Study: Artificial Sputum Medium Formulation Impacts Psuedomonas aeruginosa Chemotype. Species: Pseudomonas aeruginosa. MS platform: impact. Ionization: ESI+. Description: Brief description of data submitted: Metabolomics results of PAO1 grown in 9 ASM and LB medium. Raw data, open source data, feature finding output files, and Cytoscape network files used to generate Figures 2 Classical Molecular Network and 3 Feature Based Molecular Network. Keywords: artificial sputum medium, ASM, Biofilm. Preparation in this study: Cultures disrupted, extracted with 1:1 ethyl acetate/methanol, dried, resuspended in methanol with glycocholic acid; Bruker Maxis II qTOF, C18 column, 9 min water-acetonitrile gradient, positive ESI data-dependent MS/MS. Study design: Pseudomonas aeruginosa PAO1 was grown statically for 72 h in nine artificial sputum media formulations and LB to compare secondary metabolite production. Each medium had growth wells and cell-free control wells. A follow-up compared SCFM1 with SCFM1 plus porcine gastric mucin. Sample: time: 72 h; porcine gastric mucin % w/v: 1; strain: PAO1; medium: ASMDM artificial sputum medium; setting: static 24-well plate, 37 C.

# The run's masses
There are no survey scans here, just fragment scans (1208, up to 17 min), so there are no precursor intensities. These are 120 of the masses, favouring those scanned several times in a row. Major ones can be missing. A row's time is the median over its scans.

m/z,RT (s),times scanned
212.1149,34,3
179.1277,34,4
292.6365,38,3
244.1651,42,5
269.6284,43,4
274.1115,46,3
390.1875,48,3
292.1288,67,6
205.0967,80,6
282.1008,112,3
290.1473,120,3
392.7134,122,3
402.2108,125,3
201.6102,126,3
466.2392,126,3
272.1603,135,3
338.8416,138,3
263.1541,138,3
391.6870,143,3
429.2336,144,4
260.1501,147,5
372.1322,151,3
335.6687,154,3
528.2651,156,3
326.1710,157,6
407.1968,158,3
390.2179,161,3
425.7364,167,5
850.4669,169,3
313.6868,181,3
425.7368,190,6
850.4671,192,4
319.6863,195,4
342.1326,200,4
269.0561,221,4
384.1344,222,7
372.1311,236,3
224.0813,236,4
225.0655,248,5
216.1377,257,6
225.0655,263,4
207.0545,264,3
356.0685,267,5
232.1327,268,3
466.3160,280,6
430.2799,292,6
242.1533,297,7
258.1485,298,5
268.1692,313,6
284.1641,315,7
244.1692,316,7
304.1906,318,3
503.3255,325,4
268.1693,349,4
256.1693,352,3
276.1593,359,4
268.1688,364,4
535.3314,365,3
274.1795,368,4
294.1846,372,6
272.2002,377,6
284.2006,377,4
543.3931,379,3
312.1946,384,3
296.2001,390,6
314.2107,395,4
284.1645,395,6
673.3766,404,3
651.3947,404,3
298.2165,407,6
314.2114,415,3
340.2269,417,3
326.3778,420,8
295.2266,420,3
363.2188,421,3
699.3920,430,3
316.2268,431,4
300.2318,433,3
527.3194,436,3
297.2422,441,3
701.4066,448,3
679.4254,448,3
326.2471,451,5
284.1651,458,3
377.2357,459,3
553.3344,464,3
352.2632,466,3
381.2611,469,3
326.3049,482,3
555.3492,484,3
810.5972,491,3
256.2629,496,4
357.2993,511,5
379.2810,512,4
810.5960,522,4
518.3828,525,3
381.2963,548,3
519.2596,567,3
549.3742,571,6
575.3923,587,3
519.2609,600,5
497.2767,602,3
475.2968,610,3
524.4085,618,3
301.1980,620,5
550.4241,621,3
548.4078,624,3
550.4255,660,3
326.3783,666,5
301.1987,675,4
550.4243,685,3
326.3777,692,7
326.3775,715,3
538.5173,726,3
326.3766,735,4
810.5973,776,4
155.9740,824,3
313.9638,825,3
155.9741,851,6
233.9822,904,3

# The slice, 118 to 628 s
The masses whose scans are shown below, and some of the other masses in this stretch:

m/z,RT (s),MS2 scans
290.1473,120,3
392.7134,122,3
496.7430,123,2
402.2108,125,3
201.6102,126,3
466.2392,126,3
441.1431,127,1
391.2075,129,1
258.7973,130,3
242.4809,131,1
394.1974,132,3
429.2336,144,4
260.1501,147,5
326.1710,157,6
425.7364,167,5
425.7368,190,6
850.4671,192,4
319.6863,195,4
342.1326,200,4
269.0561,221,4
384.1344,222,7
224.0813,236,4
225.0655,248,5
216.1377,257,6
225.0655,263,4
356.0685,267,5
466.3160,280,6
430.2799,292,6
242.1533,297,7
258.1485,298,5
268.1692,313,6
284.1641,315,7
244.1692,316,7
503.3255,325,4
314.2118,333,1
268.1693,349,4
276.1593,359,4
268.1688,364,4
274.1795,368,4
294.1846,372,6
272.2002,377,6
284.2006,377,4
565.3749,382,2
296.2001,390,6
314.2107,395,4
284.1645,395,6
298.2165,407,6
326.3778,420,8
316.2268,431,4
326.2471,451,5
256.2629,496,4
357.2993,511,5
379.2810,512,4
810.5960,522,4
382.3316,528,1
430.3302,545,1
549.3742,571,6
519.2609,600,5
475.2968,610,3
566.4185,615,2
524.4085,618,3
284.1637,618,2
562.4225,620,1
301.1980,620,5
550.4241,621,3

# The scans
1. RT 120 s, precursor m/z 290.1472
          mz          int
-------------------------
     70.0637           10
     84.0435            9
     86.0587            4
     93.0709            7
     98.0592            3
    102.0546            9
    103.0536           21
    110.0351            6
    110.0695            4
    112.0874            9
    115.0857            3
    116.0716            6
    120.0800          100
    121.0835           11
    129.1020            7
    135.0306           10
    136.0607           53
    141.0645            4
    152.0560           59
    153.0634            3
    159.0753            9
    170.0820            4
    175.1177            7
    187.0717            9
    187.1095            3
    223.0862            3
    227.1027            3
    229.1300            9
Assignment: Fragments with one fitting formula: 159.0753 C6H11N2O3+, 129.1020 C6H13N2O+, 120.0800 C8H10N+, 103.0536 C8H7+, 102.0546 C4H8NO2+, 84.0435 C4H6NO+. Possible markers: 120.0800 (phenylalanine immonium).

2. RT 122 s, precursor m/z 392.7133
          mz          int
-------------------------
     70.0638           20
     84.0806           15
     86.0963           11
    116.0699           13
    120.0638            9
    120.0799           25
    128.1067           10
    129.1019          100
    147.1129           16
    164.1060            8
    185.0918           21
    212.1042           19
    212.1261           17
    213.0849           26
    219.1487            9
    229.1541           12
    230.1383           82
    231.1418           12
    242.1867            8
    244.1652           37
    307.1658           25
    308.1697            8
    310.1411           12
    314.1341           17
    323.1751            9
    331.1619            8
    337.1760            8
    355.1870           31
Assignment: Fragments with one fitting formula: 120.0799 C8H10N+, 116.0699 C5H10NO2+, 86.0963 C5H12N+, 84.0806 C5H10N+. Possible markers: 120.0799 (phenylalanine immonium).

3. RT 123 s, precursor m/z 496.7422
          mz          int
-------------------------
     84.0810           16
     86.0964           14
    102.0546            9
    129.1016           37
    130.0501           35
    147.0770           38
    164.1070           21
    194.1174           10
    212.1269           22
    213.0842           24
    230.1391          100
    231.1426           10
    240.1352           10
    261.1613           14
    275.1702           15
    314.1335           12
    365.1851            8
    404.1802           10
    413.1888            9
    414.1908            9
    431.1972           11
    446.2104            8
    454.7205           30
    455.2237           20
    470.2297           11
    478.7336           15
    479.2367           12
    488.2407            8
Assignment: Precursor loses H2O to 478.7336. Fragments with one fitting formula: 164.1070 C10H14NO+, 130.0501 C5H8NO3+, 102.0546 C4H8NO2+, 86.0964 C5H12N+, 84.0810 C5H10N+. Possible markers: 84.0810 (lysine or pipecolate immonium).

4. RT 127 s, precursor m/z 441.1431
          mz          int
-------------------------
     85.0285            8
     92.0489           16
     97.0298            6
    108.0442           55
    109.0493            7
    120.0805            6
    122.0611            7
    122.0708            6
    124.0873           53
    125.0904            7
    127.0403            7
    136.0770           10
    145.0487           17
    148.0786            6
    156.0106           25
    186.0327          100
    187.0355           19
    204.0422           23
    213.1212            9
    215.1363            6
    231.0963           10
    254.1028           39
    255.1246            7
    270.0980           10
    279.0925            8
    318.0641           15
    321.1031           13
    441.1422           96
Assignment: [M+H]+ of C18H24N4O7S, probably Cc1cc(C)nc(NS(=O)(=O)c2ccc(NC3OC(CO)C(O)C(O)C3O)cc2)n1. Likely class: Benzene and substituted derivatives.
Annotated peaks: m/z 441.1422 C18H25N4O7S+ (precursor); m/z 321.1031 C16H19NO4S+•; m/z 318.0641 C12H16NO7S+ from *S(=O)(=O)c1ccc(NC2OC(CO)C(O)C(O)C2O)cc1; m/z 279.0925 C8H15N4O7+; m/z 254.1028 C12H16NO5+ from *c1ccc(NC2OC(CO)C(O)C(O)C2O)cc1; m/z 231.0963 C9H15N2O5+; m/z 156.0106 C6H6NO2S+; m/z 148.0786 C6H14NOS+; m/z 145.0487 C6H9O4+; m/z 124.0873 C6H10N3+ from *Nc1nc(C)cc(C)n1; m/z 122.0708 C6H8N3+ from *Nc1nc(C)cc(C)n1; m/z 120.0805 C8H10N+; m/z 108.0442 C6H6NO+; m/z 92.0489 C6H6N+; m/z 85.0285 C4H5O2+
Structure candidates for C18H24N4O7S [M+H]+, most likely first: 0.75 Cc1cc(C)nc(NS(=O)(=O)c2ccc(NC3OC(CO)C(O)C(O)C3O)cc2)n1; 0.25 other

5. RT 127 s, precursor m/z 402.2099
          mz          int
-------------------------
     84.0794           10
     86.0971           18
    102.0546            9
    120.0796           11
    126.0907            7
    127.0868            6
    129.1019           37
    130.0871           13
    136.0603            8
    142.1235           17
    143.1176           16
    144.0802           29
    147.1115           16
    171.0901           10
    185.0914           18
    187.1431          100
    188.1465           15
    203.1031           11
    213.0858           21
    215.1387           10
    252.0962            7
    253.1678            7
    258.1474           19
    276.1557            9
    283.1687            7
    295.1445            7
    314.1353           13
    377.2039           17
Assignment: Fragments with one fitting formula: 147.1115 C6H15N2O2+, 144.0802 C10H10N+, 143.1176 C7H15N2O+, 127.0868 C6H11N2O+, 120.0796 C8H10N+, 102.0546 C4H8NO2+, 86.0971 C5H12N+. Possible markers: 86.0971 (leucine or isoleucine immonium).

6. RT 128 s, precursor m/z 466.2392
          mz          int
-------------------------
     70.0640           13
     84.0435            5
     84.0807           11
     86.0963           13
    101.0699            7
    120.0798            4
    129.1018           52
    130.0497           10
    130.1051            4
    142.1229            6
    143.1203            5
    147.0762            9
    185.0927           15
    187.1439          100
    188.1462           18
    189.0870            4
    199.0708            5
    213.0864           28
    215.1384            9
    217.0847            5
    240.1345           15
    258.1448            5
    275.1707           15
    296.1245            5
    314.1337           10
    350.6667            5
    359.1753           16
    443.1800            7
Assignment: Fragments with one fitting formula: 147.0762 C5H11N2O3+, 142.1229 C8H16NO+, 130.0497 C5H8NO3+, 101.0699 C4H9N2O+, 86.0963 C5H12N+, 84.0807 C5H10N+, 84.0435 C4H6NO+, 70.0640 C4H8N+.

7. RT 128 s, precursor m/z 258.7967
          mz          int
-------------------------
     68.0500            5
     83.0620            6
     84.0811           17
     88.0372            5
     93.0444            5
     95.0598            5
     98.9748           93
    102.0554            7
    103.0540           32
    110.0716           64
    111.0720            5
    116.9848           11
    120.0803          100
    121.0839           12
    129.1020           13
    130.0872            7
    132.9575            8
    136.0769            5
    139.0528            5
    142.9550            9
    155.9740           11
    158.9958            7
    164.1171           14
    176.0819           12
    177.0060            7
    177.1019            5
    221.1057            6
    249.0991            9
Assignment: Unassigned.

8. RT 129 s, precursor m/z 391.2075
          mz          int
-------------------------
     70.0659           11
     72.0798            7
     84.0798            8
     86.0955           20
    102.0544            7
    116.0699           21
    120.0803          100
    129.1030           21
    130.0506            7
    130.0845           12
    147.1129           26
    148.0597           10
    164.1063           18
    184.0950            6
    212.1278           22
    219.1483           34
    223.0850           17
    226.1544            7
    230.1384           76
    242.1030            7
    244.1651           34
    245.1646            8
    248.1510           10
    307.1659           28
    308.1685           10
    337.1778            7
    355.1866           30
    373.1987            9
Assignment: C17H31N2O8+; most likely C17H30N2O8 as [M+H]+. No structure assigned. Likely class: Carboxylic acids and derivatives. A better scan would help confirm this.
Annotated peaks: m/z 355.1866 C17H27N2O6+ (2 H2O lost); m/z 307.1659 C16H23N2O4+; m/z 248.1510 C14H20N2O2+•; m/z 245.1646 C15H21N2O+; m/z 242.1030 C11H16NO5+; m/z 230.1384 C11H20NO4+; m/z 212.1278 C11H18NO3+; m/z 164.1063 C10H14NO+; m/z 148.0597 C5H10NO4+; m/z 147.1129 C6H15N2O2+; m/z 120.0803 C8H10N+; m/z 116.0699 C5H10NO2+; m/z 102.0544 C4H8NO2+; m/z 86.0955 C5H12N+; m/z 84.0798 C5H10N+; m/z 72.0798 C4H10N+; m/z 70.0659 C4H8N+

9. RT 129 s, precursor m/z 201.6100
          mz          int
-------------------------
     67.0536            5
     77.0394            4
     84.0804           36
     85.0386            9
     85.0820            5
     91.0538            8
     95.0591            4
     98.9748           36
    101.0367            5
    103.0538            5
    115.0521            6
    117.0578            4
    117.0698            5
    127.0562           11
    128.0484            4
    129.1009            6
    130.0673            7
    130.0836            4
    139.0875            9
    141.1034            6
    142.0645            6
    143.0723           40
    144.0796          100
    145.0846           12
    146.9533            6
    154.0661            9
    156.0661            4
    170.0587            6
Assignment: Unknown.

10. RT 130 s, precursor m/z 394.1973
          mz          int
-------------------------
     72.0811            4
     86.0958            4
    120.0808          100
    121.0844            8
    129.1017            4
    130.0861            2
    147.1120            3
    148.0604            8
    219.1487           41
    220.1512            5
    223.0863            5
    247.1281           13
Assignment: [M+H]+ of C19H27N3O6; a weak lead is Val-Phe-Glu, CC(C)C(N)C(=O)NC(Cc1ccccc1)C(=O)NC(CCC(=O)O)C(=O)O or something close to it. Likely class: Polypeptides.
Annotated peaks: m/z 247.1281 C10H19N2O5+; m/z 219.1487 C13H19N2O+; m/z 148.0604 C5H10NO4+; m/z 129.1017 C6H13N2O+; m/z 120.0808 C8H10N+; m/z 72.0811 C4H10N+

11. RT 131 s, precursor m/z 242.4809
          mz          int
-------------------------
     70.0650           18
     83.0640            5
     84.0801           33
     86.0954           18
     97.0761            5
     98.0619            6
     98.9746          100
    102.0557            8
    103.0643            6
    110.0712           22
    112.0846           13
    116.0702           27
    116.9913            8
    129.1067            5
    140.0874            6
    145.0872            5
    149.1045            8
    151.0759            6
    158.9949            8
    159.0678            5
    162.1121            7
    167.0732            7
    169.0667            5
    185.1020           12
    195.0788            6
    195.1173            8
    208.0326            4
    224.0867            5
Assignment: Unassigned.

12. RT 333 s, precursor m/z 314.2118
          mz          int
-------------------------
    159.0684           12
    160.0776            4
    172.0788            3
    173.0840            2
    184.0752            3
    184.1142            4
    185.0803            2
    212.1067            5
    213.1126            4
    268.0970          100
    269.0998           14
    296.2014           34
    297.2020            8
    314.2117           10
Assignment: Ion formula probably C20H28NO2+. Some main peaks are unassigned, so the spectrum may be mixed.

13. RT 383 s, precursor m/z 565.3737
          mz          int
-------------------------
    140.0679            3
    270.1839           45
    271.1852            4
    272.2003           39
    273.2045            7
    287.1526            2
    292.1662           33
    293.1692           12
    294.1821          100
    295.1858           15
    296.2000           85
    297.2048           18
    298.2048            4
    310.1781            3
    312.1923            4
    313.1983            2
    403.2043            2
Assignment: Ion formula probably C36H50N2NaO2+.
Annotated peaks: m/z 312.1923 C18H27NNaO2+; m/z 296.2000 C20H26NO+; m/z 294.1821 C18H25NNaO+; m/z 292.1662 C18H23NNaO+; m/z 272.2003 C18H26NO+; m/z 270.1839 C18H24NO+

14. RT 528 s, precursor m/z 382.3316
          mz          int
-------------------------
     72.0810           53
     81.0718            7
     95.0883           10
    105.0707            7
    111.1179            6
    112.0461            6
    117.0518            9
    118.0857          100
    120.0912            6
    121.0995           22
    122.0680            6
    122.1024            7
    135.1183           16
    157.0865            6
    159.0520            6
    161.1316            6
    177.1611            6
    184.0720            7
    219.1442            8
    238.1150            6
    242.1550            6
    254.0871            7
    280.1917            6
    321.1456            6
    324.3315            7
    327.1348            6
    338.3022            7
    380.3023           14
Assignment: C23H44NO3+; most likely C23H43NO3 as [M+H]+. No structure assigned. Likely class: Carboxylic acids and derivatives.
Annotated peaks: m/z 161.1316 C12H17+; m/z 157.0865 C8H13O3+; m/z 118.0857 C5H12NO2+; m/z 72.0810 C4H10N+

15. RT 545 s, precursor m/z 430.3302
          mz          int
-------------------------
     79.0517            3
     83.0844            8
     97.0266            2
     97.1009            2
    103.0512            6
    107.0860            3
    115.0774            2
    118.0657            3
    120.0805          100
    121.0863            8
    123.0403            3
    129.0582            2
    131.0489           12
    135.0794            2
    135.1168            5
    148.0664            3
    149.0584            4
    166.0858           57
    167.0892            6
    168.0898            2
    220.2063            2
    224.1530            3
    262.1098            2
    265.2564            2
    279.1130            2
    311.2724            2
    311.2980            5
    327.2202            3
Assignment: C27H44NO3+; most likely C27H43NO3 as [M+H]+. No structure assigned. Likely class: Carboxylic acids and derivatives.
Annotated peaks: m/z 166.0858 C9H12NO2+; m/z 149.0584 C9H9O2+; m/z 135.1168 C10H15+; m/z 131.0489 C9H7O+; m/z 120.0805 C8H10N+; m/z 83.0844 C6H11+

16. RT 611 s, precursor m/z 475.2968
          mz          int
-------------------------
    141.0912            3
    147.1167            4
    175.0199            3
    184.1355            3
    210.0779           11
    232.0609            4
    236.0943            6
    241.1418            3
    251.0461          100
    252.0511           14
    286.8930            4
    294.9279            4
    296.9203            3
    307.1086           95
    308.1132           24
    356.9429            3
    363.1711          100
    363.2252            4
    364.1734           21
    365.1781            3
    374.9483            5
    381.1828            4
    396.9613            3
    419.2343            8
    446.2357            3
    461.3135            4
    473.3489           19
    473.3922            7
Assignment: C28H44O4P+; most likely C28H43O4P as [M+H]+. No structure assigned. Likely class: Organic phosphoric acids and derivatives.
Annotated peaks: m/z 419.2343 C24H36O4P+ (C4H8 lost); m/z 363.1711 C20H28O4P+; m/z 307.1086 C16H20O4P+; m/z 251.0461 C12H12O4P+; m/z 147.1167 C11H15+

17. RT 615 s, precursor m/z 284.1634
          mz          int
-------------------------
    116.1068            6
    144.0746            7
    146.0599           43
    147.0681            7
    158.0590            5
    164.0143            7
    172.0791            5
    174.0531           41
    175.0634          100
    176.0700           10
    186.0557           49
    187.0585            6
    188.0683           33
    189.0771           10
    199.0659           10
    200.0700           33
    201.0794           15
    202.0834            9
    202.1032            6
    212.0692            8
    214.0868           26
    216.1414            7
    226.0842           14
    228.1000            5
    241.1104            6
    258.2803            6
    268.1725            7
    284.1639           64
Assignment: Ion formula probably C18H22NO2+. The call may need more than this one scan.

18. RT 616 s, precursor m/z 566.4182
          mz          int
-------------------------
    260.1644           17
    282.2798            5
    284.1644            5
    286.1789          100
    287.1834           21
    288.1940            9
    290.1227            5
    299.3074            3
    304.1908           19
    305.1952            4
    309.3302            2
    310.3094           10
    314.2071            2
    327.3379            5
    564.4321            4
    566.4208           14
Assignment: Formula candidates: C29H61NO7P+ 0.29.

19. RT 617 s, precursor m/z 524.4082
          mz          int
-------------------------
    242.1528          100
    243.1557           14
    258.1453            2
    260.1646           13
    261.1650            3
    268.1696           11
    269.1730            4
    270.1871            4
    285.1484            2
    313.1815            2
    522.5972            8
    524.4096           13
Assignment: C34H54NO3+; most likely C34H53NO3 as [M+H]+. No structure assigned. A better scan would help confirm this.
Annotated peaks: m/z 524.4096 C34H54NO3+ (precursor); m/z 268.1696 C18H22NO+; m/z 260.1646 C16H22NO2+; m/z 242.1528 C16H20NO+

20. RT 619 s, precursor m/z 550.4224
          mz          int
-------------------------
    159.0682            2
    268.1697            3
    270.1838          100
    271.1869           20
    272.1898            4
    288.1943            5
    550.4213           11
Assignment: Ion formula probably C36H56NO3+.
Annotated peaks: m/z 550.4213 C36H56NO3+ (precursor); m/z 288.1943 C18H26NO2+; m/z 270.1838 C18H24NO+
Structure candidates for C36H55NO3 [M+H]+, most likely first: 0.11 CCCCCC=CCC=CCCCCCCCC(=O)OCCCCCCCCCc1cc(=O)c2ccccc2[nH]1 (in silico); 0.89 other

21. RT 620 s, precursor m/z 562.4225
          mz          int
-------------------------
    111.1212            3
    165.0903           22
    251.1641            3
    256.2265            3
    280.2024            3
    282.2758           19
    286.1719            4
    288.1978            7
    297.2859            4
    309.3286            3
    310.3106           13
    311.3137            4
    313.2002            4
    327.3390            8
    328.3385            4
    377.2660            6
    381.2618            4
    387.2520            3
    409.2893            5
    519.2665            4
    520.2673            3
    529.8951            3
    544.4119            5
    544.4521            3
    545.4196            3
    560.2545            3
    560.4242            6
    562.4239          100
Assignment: Ion formula probably C30H61NO6P+.

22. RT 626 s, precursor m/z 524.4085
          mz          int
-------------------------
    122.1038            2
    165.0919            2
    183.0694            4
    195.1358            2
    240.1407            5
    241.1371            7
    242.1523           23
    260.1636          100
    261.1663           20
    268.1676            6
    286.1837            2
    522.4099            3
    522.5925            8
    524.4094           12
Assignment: C34H54NO3+; most likely C34H53NO3 as [M+H]+. No structure assigned. A better scan would help confirm this.
Annotated peaks: m/z 524.4094 C34H54NO3+ (precursor); m/z 268.1676 C18H22NO+; m/z 260.1636 C16H22NO2+; m/z 242.1523 C16H20NO+

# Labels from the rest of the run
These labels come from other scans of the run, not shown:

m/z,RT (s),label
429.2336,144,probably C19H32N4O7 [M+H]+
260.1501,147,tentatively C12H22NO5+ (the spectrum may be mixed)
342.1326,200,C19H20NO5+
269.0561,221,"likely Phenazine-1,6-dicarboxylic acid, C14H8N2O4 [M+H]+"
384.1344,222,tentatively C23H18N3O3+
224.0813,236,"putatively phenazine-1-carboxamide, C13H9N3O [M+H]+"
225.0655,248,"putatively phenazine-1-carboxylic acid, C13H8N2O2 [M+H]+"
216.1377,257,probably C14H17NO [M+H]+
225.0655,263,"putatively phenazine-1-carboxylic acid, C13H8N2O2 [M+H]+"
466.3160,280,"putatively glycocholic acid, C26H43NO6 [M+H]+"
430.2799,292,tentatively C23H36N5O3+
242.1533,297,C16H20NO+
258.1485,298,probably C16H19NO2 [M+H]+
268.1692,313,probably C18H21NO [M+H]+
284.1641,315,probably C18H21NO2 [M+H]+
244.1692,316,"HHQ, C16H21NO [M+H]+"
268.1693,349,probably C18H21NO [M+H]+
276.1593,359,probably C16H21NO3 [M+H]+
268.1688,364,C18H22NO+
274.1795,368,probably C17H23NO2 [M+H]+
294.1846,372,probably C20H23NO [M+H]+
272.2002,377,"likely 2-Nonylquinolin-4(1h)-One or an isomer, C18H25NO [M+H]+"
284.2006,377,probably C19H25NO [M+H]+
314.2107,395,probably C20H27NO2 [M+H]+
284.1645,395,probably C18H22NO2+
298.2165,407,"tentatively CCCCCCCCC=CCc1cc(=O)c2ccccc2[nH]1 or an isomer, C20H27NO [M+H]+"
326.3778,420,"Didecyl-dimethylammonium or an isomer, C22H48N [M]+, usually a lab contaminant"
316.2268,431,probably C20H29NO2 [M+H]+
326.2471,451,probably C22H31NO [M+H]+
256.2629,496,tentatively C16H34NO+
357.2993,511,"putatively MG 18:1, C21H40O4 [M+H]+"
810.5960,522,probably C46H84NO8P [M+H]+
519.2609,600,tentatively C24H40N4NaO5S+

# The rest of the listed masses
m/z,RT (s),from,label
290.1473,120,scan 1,unlabelled
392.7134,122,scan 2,unlabelled
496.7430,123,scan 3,unlabelled
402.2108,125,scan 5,unlabelled
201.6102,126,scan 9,unlabelled
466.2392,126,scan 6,unlabelled
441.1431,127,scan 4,"likely Cc1cc(C)nc(NS(=O)(=O)c2ccc(NC3OC(CO)C(O)C(O)C3O)cc2)n1, C18H24N4O7S [M+H]+"
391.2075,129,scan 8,probably C17H30N2O8 [M+H]+
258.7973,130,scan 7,unlabelled
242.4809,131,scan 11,unlabelled
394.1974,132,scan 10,"tentatively Val-Phe-Glu or an isomer, C19H27N3O6 [M+H]+"
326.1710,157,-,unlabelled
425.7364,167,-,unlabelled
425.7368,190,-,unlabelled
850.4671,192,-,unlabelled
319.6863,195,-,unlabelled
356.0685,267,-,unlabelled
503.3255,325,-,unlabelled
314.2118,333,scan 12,tentatively C20H28NO2+ (the spectrum may be mixed)
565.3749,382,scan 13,tentatively C36H50N2NaO2+
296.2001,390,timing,probably [M+H-H2O]+ of the molecule that gives 314.2107 (C20H27NO2)
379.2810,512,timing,probably [M+Na]+ of the molecule that gives 357.2993 (putatively MG 18:1)
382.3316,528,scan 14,probably C23H43NO3 [M+H]+
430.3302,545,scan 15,probably C27H43NO3 [M+H]+
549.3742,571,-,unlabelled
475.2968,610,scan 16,probably C28H43O4P [M+H]+
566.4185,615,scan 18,unlabelled
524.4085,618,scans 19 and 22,probably C34H53NO3 [M+H]+
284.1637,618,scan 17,tentatively C18H22NO2+
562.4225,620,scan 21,tentatively C30H61NO6P+
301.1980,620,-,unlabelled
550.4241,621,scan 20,tentatively C36H56NO3+

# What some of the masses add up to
- At 395 s, 2 masses probably come from one molecule, C20H27NO2: 314.2107 [M+H]+ and 296.2001 [M+H-H2O]+.
- At 511 s, 2 masses probably come from one molecule, putatively MG 18:1 (C21H40O4): 357.2993 [M+H]+ and 379.2810 [M+Na]+.